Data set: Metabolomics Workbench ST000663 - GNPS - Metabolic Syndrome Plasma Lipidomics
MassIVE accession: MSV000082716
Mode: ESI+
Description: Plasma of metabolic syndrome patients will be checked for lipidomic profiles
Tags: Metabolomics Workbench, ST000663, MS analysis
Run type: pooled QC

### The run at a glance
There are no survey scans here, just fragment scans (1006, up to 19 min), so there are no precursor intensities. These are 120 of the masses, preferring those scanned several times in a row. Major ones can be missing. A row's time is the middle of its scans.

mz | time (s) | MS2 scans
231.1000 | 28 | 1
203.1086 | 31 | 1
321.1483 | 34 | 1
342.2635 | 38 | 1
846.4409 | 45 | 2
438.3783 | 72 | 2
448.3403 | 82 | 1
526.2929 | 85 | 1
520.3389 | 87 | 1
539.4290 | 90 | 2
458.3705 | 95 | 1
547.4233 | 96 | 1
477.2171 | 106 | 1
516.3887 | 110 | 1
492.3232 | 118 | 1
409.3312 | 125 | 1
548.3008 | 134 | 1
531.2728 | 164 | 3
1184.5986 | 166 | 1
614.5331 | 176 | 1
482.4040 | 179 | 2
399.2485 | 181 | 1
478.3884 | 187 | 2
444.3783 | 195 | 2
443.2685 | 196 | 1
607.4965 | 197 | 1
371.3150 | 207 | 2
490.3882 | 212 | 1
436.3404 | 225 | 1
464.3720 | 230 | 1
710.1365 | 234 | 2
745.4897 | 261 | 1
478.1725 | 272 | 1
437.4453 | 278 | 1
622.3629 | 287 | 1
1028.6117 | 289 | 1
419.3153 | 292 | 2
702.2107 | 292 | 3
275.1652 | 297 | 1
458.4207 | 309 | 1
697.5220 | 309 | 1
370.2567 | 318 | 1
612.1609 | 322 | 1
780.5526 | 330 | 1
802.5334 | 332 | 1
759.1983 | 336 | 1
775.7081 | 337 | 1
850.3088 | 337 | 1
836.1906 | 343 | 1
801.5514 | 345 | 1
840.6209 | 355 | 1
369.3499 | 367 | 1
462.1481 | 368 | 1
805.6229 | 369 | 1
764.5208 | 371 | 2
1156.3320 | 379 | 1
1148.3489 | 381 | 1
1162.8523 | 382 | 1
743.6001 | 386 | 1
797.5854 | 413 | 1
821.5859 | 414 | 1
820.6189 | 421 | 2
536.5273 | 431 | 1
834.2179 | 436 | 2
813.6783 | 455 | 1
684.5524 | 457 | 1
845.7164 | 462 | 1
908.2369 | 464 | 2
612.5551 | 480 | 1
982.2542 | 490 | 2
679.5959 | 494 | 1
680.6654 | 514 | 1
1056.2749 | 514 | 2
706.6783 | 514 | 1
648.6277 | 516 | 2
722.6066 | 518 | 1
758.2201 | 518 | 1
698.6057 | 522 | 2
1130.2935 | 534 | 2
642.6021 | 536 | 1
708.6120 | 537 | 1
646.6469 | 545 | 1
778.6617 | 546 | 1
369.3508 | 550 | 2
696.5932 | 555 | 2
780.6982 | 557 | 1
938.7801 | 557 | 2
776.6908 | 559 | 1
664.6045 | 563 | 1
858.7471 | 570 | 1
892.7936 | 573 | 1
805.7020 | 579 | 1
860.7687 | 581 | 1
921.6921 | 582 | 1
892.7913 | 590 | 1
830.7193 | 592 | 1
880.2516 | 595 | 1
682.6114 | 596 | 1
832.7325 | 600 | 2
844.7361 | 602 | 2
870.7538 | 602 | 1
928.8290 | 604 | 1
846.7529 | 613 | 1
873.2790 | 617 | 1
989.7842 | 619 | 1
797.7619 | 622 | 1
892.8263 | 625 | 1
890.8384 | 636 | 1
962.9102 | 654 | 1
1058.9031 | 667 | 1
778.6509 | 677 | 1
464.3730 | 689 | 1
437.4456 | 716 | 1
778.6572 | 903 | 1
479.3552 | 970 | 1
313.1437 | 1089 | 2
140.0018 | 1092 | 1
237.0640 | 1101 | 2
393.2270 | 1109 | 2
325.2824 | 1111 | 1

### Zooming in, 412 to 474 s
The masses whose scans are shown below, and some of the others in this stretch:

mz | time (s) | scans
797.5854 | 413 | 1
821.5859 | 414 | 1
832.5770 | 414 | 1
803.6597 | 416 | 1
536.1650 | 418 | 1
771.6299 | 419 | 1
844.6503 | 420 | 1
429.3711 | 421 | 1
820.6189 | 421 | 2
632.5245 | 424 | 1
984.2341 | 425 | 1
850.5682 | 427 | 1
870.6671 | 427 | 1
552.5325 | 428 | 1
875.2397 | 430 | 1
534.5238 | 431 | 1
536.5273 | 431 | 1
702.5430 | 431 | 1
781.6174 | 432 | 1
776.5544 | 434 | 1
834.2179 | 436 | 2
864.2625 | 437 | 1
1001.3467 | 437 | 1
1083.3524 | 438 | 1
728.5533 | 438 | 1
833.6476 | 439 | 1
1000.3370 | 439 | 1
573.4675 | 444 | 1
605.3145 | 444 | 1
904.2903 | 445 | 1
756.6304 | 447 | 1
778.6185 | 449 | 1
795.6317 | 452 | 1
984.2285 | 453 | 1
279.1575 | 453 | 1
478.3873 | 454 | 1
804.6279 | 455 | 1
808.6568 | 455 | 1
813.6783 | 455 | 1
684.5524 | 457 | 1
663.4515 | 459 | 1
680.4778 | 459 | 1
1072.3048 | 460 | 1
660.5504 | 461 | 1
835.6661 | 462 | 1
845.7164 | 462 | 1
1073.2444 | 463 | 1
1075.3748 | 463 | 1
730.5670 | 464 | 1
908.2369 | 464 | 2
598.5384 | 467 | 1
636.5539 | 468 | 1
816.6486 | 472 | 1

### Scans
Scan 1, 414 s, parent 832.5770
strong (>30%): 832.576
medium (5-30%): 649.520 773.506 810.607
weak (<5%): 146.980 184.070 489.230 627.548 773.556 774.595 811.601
C46H84NNaO8P+; most likely C46H84NO8P as [M+Na]+. No structure assigned.
Fragment ions:
  832.576 C46H84NNaO8P+ (precursor)
  773.506 C43H75NaO8P+ loss of C3H9N

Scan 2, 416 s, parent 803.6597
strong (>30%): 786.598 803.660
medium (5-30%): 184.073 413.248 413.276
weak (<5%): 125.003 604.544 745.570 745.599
Ion formula probably C45H92N2O7P+.

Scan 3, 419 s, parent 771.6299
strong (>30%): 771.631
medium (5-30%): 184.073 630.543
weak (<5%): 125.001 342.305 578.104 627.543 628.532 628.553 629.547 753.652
A weak lead: SM 39:2;O2, C44H87N2O6P, [M+H]+.
Fragment ions:
  771.631 C44H88N2O6P+ (precursor)
  184.073 C5H15NO4P+

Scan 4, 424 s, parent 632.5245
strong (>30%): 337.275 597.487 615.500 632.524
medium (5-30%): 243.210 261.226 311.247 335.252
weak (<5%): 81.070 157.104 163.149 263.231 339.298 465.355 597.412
Composition C39H70NO5+; not identified further. Likely class: Glycerolipids.
Fragment ions:
  632.524 C39H70NO5+ (precursor)
  615.500 C39H67O5+ loss of NH3
  597.487 C39H65O4+ loss of H2O + NH3
  465.355 C28H49O5+
  243.210 C18H27+

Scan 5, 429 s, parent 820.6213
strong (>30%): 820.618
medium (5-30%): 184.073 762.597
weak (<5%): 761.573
Ion formula probably C48H87NO7P+.

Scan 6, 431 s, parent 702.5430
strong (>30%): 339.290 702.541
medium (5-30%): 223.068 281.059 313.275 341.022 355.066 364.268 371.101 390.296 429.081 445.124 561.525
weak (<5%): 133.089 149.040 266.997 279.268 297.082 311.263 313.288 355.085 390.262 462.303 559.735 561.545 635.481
Composition C39H77NO7P+; not identified further.

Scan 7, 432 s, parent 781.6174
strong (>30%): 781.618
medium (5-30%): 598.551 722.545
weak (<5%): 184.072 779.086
C43H87N2NaO6P+; most likely C43H87N2O6P as [M+Na]+. No structure assigned. Likely class: Sphingolipids.
Fragment ions:
  781.618 C43H87N2NaO6P+ (precursor)
  722.545 C40H78NNaO6P+ loss of C3H9N
  598.551 C38H73NNaO2+

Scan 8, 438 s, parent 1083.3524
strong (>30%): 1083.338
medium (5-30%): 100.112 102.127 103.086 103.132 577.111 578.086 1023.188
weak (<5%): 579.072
By mass alone: 103.086 C4H11N2O+, 102.127 C6H16N+, 100.112 C6H14N+. Formula: undetermined. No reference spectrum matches.

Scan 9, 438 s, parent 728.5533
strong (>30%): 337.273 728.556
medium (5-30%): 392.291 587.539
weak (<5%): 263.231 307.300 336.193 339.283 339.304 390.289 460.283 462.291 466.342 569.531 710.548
A weak lead: PE O-36:3, C41H78NO7P, [M+H]+.
Fragment ions:
  728.556 C41H79NO7P+ (precursor)
  710.548 C41H77NO6P+ loss of H2O
  587.539 C39H71O3+
  460.283 C23H43NO6P+
  392.291 C20H43NO4P+
  337.273 C21H37O3+

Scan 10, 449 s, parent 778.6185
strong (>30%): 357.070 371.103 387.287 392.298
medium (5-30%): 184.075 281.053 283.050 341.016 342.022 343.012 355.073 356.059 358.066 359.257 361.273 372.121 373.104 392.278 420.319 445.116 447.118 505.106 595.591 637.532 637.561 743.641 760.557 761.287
Composition C44H85NNaO8+; not identified further. Another ion of the same compound would help confirm this.

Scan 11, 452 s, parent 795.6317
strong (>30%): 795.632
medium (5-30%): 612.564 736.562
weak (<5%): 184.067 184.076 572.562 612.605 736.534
C44H89N2NaO6P+; most likely C44H89N2O6P as [M+Na]+. No structure assigned. Likely class: Sphingolipids.
Fragment ions:
  795.632 C44H89N2NaO6P+ (precursor)
  736.562 C41H80NNaO6P+ loss of C3H9N
  184.076 C12H10NO+

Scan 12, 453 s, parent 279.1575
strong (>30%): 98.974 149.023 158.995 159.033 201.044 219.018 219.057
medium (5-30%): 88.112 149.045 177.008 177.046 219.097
Probably not a sample metabolite as such: calcium adduct ion, CaC10H27N2O4+.

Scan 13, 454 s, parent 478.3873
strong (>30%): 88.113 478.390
Composition C29H52NO4+; not identified further. This scan alone may not settle the call.

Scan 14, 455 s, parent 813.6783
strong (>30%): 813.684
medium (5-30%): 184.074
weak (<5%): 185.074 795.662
Likely the lipid SM 42:2;O2 (C47H93N2O6P, [M+H]+).
Fragment ions:
  813.684 C47H94N2O6P+ (precursor)
  184.074 C5H15NO4P+

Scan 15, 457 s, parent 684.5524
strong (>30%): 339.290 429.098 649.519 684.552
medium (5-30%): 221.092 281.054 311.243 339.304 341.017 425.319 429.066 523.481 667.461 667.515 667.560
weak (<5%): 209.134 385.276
Composition C43H74NO5+; not identified further.

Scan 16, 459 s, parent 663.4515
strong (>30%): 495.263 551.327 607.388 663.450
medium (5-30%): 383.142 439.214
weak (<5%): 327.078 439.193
Likely Tris(2,4-di-tert-butylphenyl)phosphate, CC(C)(C)c1ccc(OP(=O)(Oc2ccc(C(C)(C)C)cc2C(C)(C)C)Oc2ccc(C(C)(C)C)cc2C(C)(C)C)c(C(C)(C)C)c1 (C42H63O4P, [M+H]+). Likely class: Organic phosphoric acids and derivatives.
Fragment ions:
  663.450 C42H64O4P+ (precursor)
  607.388 C38H56O4P+ loss of C4H8
  551.327 C34H48O4P+
  495.263 C30H40O4P+
  383.142 C22H24O4P+
Chance of each structure for C42H63O4P [M+H]+:
  Tris(2,4-di-tert-butylphenyl)phosphate, CC(C)(C)c1ccc(OP(=O)(Oc2ccc(C(C)(C)C)cc2C(C)(C)C)Oc2ccc(C(C)(C)C)cc2C(C)(C)C)c(C(C)(C)C)c1: 0.76
  something else: 0.24

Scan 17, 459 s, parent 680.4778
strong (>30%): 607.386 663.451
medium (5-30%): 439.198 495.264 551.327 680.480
Elutes with scan 16, and together they fit one molecule, C42H63O4P, as [M+H]+ there and [M+NH4]+ here. [M+NH4]+ of C42H63O4P; probably Tris(2,4-di-tert-butylphenyl)phosphate, CC(C)(C)c1ccc(OP(=O)(Oc2ccc(C(C)(C)C)cc2C(C)(C)C)Oc2ccc(C(C)(C)C)cc2C(C)(C)C)c(C(C)(C)C)c1 or a near isomer. Likely class: Organic phosphoric acids and derivatives.
Fragment ions:
  680.480 C42H67NO4P+ (precursor)
  663.451 C42H64O4P+ loss of NH3
  551.327 C34H48O4P+
  495.264 C30H40O4P+
Chance of each structure for C42H63O4P [M+NH4]+:
  Tris(2,4-di-tert-butylphenyl)phosphate, CC(C)(C)c1ccc(OP(=O)(Oc2ccc(C(C)(C)C)cc2C(C)(C)C)Oc2ccc(C(C)(C)C)cc2C(C)(C)C)c(C(C)(C)C)c1: 0.39
  tris(3,5-ditert-butylphenyl) phosphate, CC(C)(C)c1cc(OP(=O)(Oc2cc(C(C)(C)C)cc(C(C)(C)C)c2)Oc2cc(C(C)(C)C)cc(C(C)(C)C)c2)cc(C(C)(C)C)c1: 0.04
  something else: 0.57

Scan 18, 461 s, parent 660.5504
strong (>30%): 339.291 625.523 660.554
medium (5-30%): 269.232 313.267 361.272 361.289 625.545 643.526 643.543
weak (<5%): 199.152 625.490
Composition C41H74NO5+; not identified further.
Fragment ions:
  660.554 C41H74NO5+ (precursor)
  643.526 C41H71O5+ loss of NH3
  361.289 C27H37+
  361.272 C23H37O3+
  339.291 C21H39O3+

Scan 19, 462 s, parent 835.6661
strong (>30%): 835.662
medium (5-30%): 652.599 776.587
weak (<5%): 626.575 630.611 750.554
Ion formula probably C47H93N2NaO6P+.

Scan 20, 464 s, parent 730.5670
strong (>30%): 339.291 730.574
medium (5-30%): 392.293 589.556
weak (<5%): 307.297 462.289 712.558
A weak lead: PE O-36:2, C41H80NO7P, [M+H]+.
Fragment ions:
  730.574 C41H81NO7P+ (precursor)
  589.556 C39H73O3+

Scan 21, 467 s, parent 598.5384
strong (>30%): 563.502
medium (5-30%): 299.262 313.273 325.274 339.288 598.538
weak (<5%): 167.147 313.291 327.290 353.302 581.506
C36H72NO5+; most likely C36H68O5 as [M+NH4]+. No structure assigned. Likely class: Glycerolipids.
Fragment ions:
  598.538 C36H72NO5+ (precursor)
  563.502 C36H67O4+ loss of H2O + NH3
  339.288 C21H39O3+
  325.274 C20H37O3+
  313.273 C19H37O3+
  299.262 C21H33N+•

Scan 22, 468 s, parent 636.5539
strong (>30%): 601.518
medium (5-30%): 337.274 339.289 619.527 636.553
C39H74NO5+; most likely C39H70O5 as [M+NH4]+. No structure assigned.
Fragment ions:
  636.553 C39H74NO5+ (precursor)
  619.527 C39H71O5+ loss of NH3
  601.518 C39H69O4+ loss of H2O + NH3
  339.289 C21H39O3+
  337.274 C21H37O3+

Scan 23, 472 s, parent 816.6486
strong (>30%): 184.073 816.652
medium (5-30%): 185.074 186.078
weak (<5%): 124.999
PC 38:1, C46H90NO8P, [M+H]+; phosphatidylcholine by its class-specific fragments.
Fragment ions:
  816.652 C46H91NO8P+ (precursor)
  184.073 C5H15NO4P+
  124.999 C2H6O4P+

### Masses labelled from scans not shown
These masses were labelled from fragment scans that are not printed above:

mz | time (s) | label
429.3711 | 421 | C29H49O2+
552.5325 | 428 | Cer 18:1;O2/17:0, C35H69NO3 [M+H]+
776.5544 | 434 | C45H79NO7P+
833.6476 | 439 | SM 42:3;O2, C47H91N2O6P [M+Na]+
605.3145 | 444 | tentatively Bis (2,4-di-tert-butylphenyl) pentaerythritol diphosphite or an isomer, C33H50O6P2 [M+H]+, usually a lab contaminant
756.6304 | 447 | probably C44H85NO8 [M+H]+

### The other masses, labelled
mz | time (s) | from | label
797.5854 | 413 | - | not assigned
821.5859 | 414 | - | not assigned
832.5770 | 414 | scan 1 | probably C46H84NO8P [M+Na]+
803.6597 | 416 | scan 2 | tentatively C45H92N2O7P+
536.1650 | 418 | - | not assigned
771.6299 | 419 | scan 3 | tentatively SM 39:2;O2, C44H87N2O6P [M+H]+
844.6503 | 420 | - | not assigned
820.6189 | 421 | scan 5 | tentatively C48H87NO7P+
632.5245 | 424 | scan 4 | C39H70NO5+
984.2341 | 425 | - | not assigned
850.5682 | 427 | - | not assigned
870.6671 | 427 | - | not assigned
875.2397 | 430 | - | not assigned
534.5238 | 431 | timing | probably [M+H-H2O]+ of the molecule that gives 552.5325 (Cer 18:1;O2/17:0)
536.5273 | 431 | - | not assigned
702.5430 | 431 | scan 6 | probably C39H77NO7P+
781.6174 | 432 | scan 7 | probably C43H87N2O6P [M+Na]+
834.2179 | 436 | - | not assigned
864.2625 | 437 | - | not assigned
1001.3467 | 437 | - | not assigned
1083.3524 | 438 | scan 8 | not assigned
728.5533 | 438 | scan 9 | tentatively PE O-36:3, C41H78NO7P [M+H]+
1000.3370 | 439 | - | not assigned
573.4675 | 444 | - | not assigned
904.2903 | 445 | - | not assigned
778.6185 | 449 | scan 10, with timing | probably [M+Na]+ of the molecule that gives 756.6304 (C44H85NO8)
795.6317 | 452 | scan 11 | probably C44H89N2O6P [M+Na]+
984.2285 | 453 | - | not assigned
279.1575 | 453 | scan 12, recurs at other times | probably a calcium adduct ion (perhaps background, or a peak's tail)
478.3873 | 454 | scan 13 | probably C29H52NO4+
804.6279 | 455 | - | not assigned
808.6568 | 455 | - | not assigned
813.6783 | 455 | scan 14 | likely SM 42:2;O2, C47H93N2O6P [M+H]+
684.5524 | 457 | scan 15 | probably C43H74NO5+
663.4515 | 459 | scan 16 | likely Tris(2,4-di-tert-butylphenyl)phosphate, C42H63O4P [M+H]+, usually a lab contaminant
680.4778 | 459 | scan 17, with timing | probably [M+NH4]+ of the molecule that gives 663.4515 (likely Tris(2,4-di-tert-butylphenyl)phosphate), usually a lab contaminant
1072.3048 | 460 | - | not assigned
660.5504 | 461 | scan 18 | C41H74NO5+
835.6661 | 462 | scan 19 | tentatively C47H93N2NaO6P+
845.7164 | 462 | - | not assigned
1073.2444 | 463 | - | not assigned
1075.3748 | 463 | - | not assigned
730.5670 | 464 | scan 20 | tentatively PE O-36:2, C41H80NO7P [M+H]+
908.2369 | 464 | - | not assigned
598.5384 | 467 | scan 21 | probably C36H68O5 [M+NH4]+
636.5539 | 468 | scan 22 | probably C39H70O5 [M+NH4]+
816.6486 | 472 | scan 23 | PC 38:1, C46H90NO8P [M+H]+

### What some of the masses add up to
- At 428 s, 2 masses probably come from one molecule, Cer 18:1;O2/17:0 (C35H69NO3): 552.5325 [M+H]+ and 534.5238 [M+H-H2O]+.
- At 447 s, 2 masses probably come from one molecule, C44H85NO8: 756.6304 [M+H]+ and 778.6185 [M+Na]+.
- At 459 s, 2 masses probably come from one molecule, likely Tris(2,4-di-tert-butylphenyl)phosphate (C42H63O4P), usually a lab contaminant: 663.4515 [M+H]+ and 680.4778 [M+NH4]+.